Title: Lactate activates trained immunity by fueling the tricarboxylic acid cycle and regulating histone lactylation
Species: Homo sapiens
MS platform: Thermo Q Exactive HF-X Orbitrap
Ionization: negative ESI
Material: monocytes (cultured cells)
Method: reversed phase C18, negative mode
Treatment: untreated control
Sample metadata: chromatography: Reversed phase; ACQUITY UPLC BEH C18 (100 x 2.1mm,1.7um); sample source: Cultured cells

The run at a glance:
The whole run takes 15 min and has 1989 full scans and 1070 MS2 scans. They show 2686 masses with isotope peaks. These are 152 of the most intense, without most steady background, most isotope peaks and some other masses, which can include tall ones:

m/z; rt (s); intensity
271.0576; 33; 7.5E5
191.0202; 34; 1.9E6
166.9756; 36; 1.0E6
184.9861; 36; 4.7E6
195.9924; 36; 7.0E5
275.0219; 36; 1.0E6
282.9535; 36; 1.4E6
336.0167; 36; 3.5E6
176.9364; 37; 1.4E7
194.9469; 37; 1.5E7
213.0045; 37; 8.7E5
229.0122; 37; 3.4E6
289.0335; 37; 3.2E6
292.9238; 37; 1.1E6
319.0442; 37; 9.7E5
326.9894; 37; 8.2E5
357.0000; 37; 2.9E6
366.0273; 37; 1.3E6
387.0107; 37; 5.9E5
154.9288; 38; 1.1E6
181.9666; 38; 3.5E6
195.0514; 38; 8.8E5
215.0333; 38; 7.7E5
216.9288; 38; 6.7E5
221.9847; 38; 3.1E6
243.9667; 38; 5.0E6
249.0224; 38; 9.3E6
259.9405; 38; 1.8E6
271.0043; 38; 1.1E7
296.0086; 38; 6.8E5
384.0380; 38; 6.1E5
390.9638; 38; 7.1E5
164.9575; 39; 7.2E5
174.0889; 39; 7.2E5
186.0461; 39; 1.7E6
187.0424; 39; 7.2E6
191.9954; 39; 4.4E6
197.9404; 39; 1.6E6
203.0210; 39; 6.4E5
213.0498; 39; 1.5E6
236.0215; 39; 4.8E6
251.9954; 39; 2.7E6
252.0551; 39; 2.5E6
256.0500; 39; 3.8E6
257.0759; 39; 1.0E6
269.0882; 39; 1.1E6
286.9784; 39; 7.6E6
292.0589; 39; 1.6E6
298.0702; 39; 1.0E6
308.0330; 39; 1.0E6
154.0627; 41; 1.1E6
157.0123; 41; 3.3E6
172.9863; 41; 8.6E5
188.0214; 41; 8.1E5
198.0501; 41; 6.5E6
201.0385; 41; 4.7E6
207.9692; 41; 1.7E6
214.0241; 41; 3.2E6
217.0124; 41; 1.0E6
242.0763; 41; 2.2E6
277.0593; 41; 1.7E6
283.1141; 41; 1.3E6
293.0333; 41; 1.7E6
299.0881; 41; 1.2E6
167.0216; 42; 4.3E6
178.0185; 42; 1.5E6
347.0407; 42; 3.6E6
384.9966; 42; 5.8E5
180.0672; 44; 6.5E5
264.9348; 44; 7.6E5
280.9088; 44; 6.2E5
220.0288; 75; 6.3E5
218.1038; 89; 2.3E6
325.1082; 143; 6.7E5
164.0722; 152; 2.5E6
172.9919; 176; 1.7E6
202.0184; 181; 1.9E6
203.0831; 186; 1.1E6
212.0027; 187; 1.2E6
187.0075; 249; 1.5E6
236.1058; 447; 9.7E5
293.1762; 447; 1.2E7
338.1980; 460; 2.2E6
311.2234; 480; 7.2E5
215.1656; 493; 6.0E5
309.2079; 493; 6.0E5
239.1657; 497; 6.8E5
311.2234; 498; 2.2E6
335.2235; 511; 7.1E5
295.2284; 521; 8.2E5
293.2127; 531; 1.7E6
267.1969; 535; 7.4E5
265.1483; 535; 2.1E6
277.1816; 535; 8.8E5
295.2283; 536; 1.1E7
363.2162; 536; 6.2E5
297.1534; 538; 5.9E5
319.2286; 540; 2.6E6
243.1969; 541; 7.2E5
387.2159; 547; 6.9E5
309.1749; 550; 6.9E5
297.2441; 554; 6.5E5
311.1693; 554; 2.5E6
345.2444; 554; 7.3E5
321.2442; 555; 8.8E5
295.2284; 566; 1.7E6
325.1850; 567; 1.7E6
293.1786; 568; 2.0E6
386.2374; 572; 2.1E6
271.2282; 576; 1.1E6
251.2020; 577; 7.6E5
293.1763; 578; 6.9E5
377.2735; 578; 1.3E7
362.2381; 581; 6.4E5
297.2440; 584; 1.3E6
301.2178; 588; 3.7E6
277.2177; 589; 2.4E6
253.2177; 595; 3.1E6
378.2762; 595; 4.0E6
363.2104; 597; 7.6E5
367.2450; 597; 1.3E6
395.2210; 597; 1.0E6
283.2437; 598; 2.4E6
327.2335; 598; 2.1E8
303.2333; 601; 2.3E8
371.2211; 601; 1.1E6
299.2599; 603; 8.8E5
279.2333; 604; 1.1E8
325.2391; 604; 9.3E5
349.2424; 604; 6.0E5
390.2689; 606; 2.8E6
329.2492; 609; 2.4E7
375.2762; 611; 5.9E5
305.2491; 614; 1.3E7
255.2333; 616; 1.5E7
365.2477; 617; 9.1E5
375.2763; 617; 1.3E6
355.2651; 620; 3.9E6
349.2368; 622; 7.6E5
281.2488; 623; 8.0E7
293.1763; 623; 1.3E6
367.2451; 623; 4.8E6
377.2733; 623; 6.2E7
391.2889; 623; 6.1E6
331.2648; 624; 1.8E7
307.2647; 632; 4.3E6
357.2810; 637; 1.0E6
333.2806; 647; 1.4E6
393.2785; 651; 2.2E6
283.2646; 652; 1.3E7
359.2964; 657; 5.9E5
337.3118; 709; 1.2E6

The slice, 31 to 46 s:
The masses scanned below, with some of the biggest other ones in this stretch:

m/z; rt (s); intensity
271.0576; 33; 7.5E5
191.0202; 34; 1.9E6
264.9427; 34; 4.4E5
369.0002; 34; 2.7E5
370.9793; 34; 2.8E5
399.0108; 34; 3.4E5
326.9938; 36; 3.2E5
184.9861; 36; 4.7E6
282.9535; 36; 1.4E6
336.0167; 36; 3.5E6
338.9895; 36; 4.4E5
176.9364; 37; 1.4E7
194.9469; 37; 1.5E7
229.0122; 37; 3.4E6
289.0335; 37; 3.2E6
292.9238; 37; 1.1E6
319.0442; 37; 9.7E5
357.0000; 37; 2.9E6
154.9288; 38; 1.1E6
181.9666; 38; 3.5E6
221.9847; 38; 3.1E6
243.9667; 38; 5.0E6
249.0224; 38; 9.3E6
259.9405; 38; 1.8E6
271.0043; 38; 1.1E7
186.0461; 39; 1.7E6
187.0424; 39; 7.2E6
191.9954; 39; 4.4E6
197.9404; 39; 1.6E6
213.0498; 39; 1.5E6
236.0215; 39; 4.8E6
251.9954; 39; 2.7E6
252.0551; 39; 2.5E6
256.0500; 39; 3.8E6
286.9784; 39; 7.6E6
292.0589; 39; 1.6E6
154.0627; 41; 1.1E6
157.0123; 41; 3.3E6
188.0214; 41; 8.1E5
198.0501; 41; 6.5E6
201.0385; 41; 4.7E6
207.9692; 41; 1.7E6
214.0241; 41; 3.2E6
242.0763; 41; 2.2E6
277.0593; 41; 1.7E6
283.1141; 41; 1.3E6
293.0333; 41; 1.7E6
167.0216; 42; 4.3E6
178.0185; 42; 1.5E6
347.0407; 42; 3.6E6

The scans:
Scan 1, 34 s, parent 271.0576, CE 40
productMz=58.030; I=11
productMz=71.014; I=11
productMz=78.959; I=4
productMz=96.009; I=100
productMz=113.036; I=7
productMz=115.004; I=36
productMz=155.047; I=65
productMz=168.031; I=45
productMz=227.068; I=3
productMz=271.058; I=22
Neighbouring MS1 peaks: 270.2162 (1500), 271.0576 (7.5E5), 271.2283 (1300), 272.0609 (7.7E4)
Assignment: Composition C10H11N2O7-; not identified further. (p = 0.99). Likely class: Carboxylic acids and derivatives.
Peaks:
271.058 C10H11N2O7- (precursor)
168.031 C7H6NO4-
155.047 C6H7N2O3-
115.004 C4H3O4-
113.036 C4H5N2O2-
96.009 C4H2NO2-
71.014 C3H3O2-
58.030 C2H4NO-

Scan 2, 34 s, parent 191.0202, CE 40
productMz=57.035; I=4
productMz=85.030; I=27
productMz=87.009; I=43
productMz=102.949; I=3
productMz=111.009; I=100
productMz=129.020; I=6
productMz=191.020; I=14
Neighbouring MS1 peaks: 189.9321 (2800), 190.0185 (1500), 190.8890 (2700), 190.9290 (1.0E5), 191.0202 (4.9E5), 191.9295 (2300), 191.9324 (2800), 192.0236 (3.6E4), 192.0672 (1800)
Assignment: [M-H]-, C6H8O7, O=C(O)CC(O)(CC(=O)O)C(=O)O, Citric acid [level 2]. Compound class: Organic acids and derivatives / Carboxylic acids and derivatives.
Peaks:
191.020 C6H7O7- (precursor)
129.020 C5H5O4-
111.009 C5H3O3-
87.009 C3H3O3-
85.030 C4H5O2-
57.035 C3H5O-

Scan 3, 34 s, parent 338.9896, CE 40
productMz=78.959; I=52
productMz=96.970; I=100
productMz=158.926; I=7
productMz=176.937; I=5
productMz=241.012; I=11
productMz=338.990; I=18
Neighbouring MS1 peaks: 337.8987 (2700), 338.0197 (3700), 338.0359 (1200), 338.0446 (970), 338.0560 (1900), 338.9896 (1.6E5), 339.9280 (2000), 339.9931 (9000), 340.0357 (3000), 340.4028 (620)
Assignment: C6H13O12P2-; most likely C6H14O12P2 as [M-H]-. No structure assigned. (p = 0.99). Likely class: Organooxygen compounds.
Peaks:
338.990 C6H13O12P2- (precursor)
241.012 C6H10O8P-
96.970 H2O4P-
78.959 O3P-

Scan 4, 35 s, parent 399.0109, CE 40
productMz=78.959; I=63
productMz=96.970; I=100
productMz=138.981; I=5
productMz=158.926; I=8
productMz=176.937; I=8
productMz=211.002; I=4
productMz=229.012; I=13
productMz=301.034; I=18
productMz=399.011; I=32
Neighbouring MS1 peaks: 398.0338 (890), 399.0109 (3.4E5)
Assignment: C8H17O14P2-; most likely C8H18O14P2 as [M-H]-. No structure assigned. (p = 0.97). Likely class: Organooxygen compounds.
Structure candidates for C8H18O14P2 [M-H]-, most likely first:
O=C(C(O)C(O)COP(=O)(O)O)C(O)C(O)C(O)COP(=O)(O)O (in silico) (0.19)
O=P(O)(O)OCC(O)C(O)C1OC(OP(=O)(O)O)C(O)C(O)C1O (0.04)
other (0.77)
Peaks:
399.011 C8H17O14P2- (precursor)
301.034 C8H14O10P-
229.012 C5H10O8P-
138.981 C2H4O5P-
96.970 H2O4P-
78.959 O3P-

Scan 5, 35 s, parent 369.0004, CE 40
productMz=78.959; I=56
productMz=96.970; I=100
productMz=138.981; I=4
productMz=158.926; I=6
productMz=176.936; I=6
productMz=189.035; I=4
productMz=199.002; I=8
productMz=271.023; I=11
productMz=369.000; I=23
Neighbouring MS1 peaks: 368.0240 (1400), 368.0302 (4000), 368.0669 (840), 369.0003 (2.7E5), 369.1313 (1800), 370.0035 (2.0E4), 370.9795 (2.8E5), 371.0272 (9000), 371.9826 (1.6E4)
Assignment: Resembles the [M-H]- spectrum of Fructose 1,6-biphosphate (O=C(C(O)COP(=O)(O)O)C(O)C(O)COP(=O)(O)O, m/z 338.9888); the precursor differs by +CH2O. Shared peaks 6, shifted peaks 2. That gives C7H16O13P2 ([M-H]-).
Peaks:
369.000 C7H15O13P2- (precursor)
271.023 C7H12O9P-
199.002 C4H8O7P-
138.981 C2H4O5P-
96.970 H2O4P-
78.959 O3P-

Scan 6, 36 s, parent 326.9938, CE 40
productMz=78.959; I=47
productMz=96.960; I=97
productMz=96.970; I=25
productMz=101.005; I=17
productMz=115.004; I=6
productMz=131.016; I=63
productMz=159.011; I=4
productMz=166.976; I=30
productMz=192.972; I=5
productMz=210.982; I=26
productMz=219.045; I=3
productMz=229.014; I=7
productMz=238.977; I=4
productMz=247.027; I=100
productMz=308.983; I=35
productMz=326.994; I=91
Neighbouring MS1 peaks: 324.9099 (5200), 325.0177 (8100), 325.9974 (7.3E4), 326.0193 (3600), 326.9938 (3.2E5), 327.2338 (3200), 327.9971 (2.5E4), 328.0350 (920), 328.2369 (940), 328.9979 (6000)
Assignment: Likely inorganic or metal-containing ion. (p = 0.65)

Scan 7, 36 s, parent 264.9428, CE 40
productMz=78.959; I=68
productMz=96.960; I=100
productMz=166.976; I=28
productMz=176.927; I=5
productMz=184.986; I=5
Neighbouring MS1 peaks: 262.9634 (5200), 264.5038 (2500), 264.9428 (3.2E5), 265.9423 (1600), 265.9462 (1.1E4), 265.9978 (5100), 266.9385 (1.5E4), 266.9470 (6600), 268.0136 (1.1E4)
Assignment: Likely inorganic or metal-containing ion. (p = 0.80)

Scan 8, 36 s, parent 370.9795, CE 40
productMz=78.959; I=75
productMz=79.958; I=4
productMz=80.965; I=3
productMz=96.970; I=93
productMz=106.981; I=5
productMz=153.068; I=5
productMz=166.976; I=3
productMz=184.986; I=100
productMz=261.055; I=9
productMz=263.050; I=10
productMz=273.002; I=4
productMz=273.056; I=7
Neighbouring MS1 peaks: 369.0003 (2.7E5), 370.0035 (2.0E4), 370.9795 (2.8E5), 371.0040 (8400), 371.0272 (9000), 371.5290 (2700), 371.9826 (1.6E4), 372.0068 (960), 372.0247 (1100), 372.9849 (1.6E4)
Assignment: Composition C6H13O14P2-; not identified further. (p = 0.98).
Peaks:
184.986 C3H6O7P-
96.970 H2O4P-
78.959 O3P-

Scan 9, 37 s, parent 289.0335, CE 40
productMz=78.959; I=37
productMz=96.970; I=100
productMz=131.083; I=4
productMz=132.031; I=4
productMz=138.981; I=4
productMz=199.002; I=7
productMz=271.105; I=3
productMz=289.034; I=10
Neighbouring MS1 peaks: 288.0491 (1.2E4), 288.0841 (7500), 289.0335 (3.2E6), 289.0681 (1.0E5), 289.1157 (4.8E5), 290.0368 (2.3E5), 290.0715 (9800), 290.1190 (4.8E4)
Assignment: C7H14O10P-; most likely C7H15O10P as [M-H]-. No structure assigned. (p = 1.00). Likely class: Organooxygen compounds.
Structure candidates for C7H15O10P [M-H]-, most likely first:
Sedoheptulose 7-phosphate, O=C(CO)C(O)C(O)C(O)C(O)COP(=O)(O)O (0.49)
O=P(O)(O)OCC1OC(O)(CO)C(O)C(O)C1O (0.04)
other (0.47)
Peaks:
289.034 C7H14O10P- (precursor)
199.002 C4H8O7P-
96.970 H2O4P-
78.959 O3P-

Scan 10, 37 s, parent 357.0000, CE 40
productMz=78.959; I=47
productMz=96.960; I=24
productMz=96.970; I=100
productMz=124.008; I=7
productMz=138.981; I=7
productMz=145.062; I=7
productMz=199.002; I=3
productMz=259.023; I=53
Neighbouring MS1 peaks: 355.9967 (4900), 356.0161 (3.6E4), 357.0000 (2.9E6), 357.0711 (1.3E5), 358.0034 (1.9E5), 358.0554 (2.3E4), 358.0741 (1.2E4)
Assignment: Composition C6H15O13P2-; not identified further. (p = 0.99).
Peaks:
259.023 C6H12O9P-
138.981 C2H4O5P-
96.970 H2O4P-
78.959 O3P-

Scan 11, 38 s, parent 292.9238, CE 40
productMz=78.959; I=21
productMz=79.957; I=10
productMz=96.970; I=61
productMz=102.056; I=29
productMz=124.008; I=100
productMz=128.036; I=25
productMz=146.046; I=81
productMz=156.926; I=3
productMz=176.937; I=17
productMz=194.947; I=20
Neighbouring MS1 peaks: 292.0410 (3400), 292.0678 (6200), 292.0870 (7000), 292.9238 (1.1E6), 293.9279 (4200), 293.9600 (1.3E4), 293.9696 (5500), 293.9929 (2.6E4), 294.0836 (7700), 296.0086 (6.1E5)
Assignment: Mass differences fit H3PO4 to 194.947.

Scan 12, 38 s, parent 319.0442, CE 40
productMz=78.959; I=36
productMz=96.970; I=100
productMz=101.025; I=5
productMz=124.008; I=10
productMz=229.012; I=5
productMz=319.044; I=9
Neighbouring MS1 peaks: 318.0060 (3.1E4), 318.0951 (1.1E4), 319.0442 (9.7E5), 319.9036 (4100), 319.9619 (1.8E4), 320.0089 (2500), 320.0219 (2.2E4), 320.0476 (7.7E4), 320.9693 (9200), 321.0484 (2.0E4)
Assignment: C8H16O11P-; most likely C8H17O11P as [M-H]-. No structure assigned. (p = 0.99). Likely class: Organooxygen compounds.
Structure candidates for C8H17O11P [M-H]-, most likely first:
O=C(C(O)C(O)COP(=O)(O)O)C(O)C(O)C(O)CO (in silico) (0.09)
O=P(O)(O)OC1OC(C(O)C(O)CO)C(O)C(O)C1O (0.04)
other (0.87)
Peaks:
319.044 C8H16O11P- (precursor)
229.012 C5H10O8P-
101.025 C4H5O3-
96.970 H2O4P-
78.959 O3P-

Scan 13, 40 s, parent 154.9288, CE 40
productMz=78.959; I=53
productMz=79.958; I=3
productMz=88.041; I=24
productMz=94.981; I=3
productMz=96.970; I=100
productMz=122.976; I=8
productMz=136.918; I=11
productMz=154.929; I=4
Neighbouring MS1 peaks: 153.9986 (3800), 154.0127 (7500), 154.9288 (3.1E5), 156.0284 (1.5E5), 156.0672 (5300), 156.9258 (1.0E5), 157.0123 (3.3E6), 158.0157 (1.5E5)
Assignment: Likely inorganic or metal-containing ion. (p = 0.80)

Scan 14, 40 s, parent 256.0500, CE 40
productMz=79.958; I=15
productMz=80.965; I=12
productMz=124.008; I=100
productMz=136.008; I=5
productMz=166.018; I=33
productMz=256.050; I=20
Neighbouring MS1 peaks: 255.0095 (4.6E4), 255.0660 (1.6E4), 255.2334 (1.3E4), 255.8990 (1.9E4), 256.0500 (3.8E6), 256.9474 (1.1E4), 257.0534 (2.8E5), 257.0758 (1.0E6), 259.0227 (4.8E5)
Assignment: Composition C7H14NO7S-; not identified further. (p = 0.98).
Peaks:
256.050 C7H14NO7S- (precursor)
166.018 C4H8NO4S-
136.008 C3H6NO3S-
124.008 C2H6NO3S-
80.965 HO3S-

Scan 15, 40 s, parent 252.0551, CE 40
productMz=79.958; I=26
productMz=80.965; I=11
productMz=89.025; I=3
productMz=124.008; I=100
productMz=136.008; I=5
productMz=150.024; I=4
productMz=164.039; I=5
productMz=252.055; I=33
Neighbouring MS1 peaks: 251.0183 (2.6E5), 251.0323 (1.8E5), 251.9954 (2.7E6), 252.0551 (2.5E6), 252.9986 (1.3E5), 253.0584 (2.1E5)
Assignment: C8H14NO6S-; most likely C8H15NO6S as [M-H]-. No structure assigned. (p = 0.94).
Peaks:
252.055 C8H14NO6S- (precursor)
164.039 C5H10NO3S-
150.024 C4H8NO3S-
136.008 C3H6NO3S-
124.008 C2H6NO3S-
80.965 HO3S-

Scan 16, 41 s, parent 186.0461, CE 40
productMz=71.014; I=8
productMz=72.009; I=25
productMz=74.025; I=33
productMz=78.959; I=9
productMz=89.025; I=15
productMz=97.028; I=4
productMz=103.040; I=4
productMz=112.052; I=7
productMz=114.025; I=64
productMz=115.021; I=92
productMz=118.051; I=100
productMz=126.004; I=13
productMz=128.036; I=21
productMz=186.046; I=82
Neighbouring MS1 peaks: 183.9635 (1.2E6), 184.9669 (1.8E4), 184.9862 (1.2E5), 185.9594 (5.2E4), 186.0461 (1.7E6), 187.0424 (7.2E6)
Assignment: Unknown.

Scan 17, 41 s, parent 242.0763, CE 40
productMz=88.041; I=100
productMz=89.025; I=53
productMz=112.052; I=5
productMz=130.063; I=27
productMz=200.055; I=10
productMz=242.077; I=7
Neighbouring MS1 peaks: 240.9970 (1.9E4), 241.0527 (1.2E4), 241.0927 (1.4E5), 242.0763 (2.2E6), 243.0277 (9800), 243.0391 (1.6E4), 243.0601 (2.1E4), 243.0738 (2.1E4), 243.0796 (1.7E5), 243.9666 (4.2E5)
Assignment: Not annotated.

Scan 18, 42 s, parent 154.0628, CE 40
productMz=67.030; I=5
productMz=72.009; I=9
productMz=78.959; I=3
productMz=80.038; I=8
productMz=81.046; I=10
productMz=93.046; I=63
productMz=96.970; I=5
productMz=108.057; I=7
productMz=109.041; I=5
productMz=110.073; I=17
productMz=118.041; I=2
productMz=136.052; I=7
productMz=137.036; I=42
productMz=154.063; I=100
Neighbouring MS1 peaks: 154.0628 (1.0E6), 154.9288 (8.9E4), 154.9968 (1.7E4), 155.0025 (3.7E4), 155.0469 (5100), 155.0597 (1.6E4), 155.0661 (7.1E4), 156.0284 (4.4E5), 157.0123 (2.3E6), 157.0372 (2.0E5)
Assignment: Neutral formula C6H9N3O2 ([M-H]-); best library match histidine, SMILES NC(Cc1c[nH]cn1)C(=O)O. Belongs to Organic acids and derivatives / Carboxylic acids and derivatives.
Peaks:
154.063 C6H8N3O2- (precursor)
137.036 C6H5N2O2-
136.052 C6H6N3O-
118.041 C6H4N3-
110.073 C5H8N3-
109.041 C5H5N2O-
108.057 C5H6N3-
93.046 C5H5N2-
81.046 C4H5N2- (*Cc1c[nH]cn1)
80.038 C4H4N2-•
72.009 C2H2NO2-
67.030 C3H3N2-

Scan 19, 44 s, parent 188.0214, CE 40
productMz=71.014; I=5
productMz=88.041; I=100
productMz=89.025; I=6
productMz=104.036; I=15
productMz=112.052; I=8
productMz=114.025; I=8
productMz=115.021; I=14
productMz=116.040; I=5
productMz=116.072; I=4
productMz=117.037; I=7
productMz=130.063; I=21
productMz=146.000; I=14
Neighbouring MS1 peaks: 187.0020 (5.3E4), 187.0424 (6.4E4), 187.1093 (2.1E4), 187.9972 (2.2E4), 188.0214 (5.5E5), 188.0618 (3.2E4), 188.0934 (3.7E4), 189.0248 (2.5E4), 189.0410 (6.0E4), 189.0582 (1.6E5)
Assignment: Unknown.

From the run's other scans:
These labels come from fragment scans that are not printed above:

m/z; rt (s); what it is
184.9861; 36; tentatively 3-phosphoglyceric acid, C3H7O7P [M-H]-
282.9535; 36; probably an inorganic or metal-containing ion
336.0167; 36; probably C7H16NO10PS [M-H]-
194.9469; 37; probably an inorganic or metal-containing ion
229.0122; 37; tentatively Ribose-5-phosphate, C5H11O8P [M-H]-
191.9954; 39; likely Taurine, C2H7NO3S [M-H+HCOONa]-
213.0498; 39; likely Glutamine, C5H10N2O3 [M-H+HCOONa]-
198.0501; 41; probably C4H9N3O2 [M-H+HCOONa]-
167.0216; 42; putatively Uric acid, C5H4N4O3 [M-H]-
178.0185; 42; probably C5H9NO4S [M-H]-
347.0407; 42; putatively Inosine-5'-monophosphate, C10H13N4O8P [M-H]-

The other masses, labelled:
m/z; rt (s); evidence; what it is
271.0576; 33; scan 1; C10H11N2O7-
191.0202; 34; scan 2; putatively Citric acid, C6H8O7 [M-H]-
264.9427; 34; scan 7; probably an inorganic or metal-containing ion
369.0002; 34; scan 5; probably C7H16O13P2 [M-H]-
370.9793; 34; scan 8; C6H13O14P2-
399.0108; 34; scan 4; probably C8H18O14P2 [M-H]-
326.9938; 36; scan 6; probably an inorganic or metal-containing ion
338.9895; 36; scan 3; probably C6H14O12P2 [M-H]-
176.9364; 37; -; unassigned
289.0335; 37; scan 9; probably C7H15O10P [M-H]-
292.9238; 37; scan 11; unassigned
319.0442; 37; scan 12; probably C8H17O11P [M-H]-
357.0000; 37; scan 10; C6H15O13P2-
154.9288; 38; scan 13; probably an inorganic or metal-containing ion
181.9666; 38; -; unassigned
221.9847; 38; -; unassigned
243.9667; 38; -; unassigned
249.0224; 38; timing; probably [2M-H]- of the molecule that gives 191.9954 (likely Taurine)
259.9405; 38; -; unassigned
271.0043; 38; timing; probably [2M+Na-2H]- of the molecule that gives 191.9954 (likely Taurine)
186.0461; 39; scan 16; unassigned
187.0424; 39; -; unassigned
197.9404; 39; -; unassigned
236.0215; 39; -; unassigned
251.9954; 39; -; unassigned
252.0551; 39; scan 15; probably C8H15NO6S [M-H]-
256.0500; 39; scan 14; C7H14NO7S-
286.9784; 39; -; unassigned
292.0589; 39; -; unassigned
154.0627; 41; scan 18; putatively histidine, C6H9N3O2 [M-H]-
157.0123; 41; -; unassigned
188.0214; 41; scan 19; unassigned
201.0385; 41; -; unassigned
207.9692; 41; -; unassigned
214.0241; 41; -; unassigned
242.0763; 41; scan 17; unassigned
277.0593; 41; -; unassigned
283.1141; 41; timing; probably [2M+Na-2H]- of the molecule that gives 198.0501 (C4H9N3O2)
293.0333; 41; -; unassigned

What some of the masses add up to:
- At 39 s, 3 masses probably come from one molecule, likely Taurine (C2H7NO3S): 191.9954 [M-H+HCOONa]-, 249.0224 [2M-H]- and 271.0043 [2M+Na-2H]-.
- At 41 s, 2 masses probably come from one molecule, C4H9N3O2: 198.0501 [M-H+HCOONa]- and 283.1141 [2M+Na-2H]-.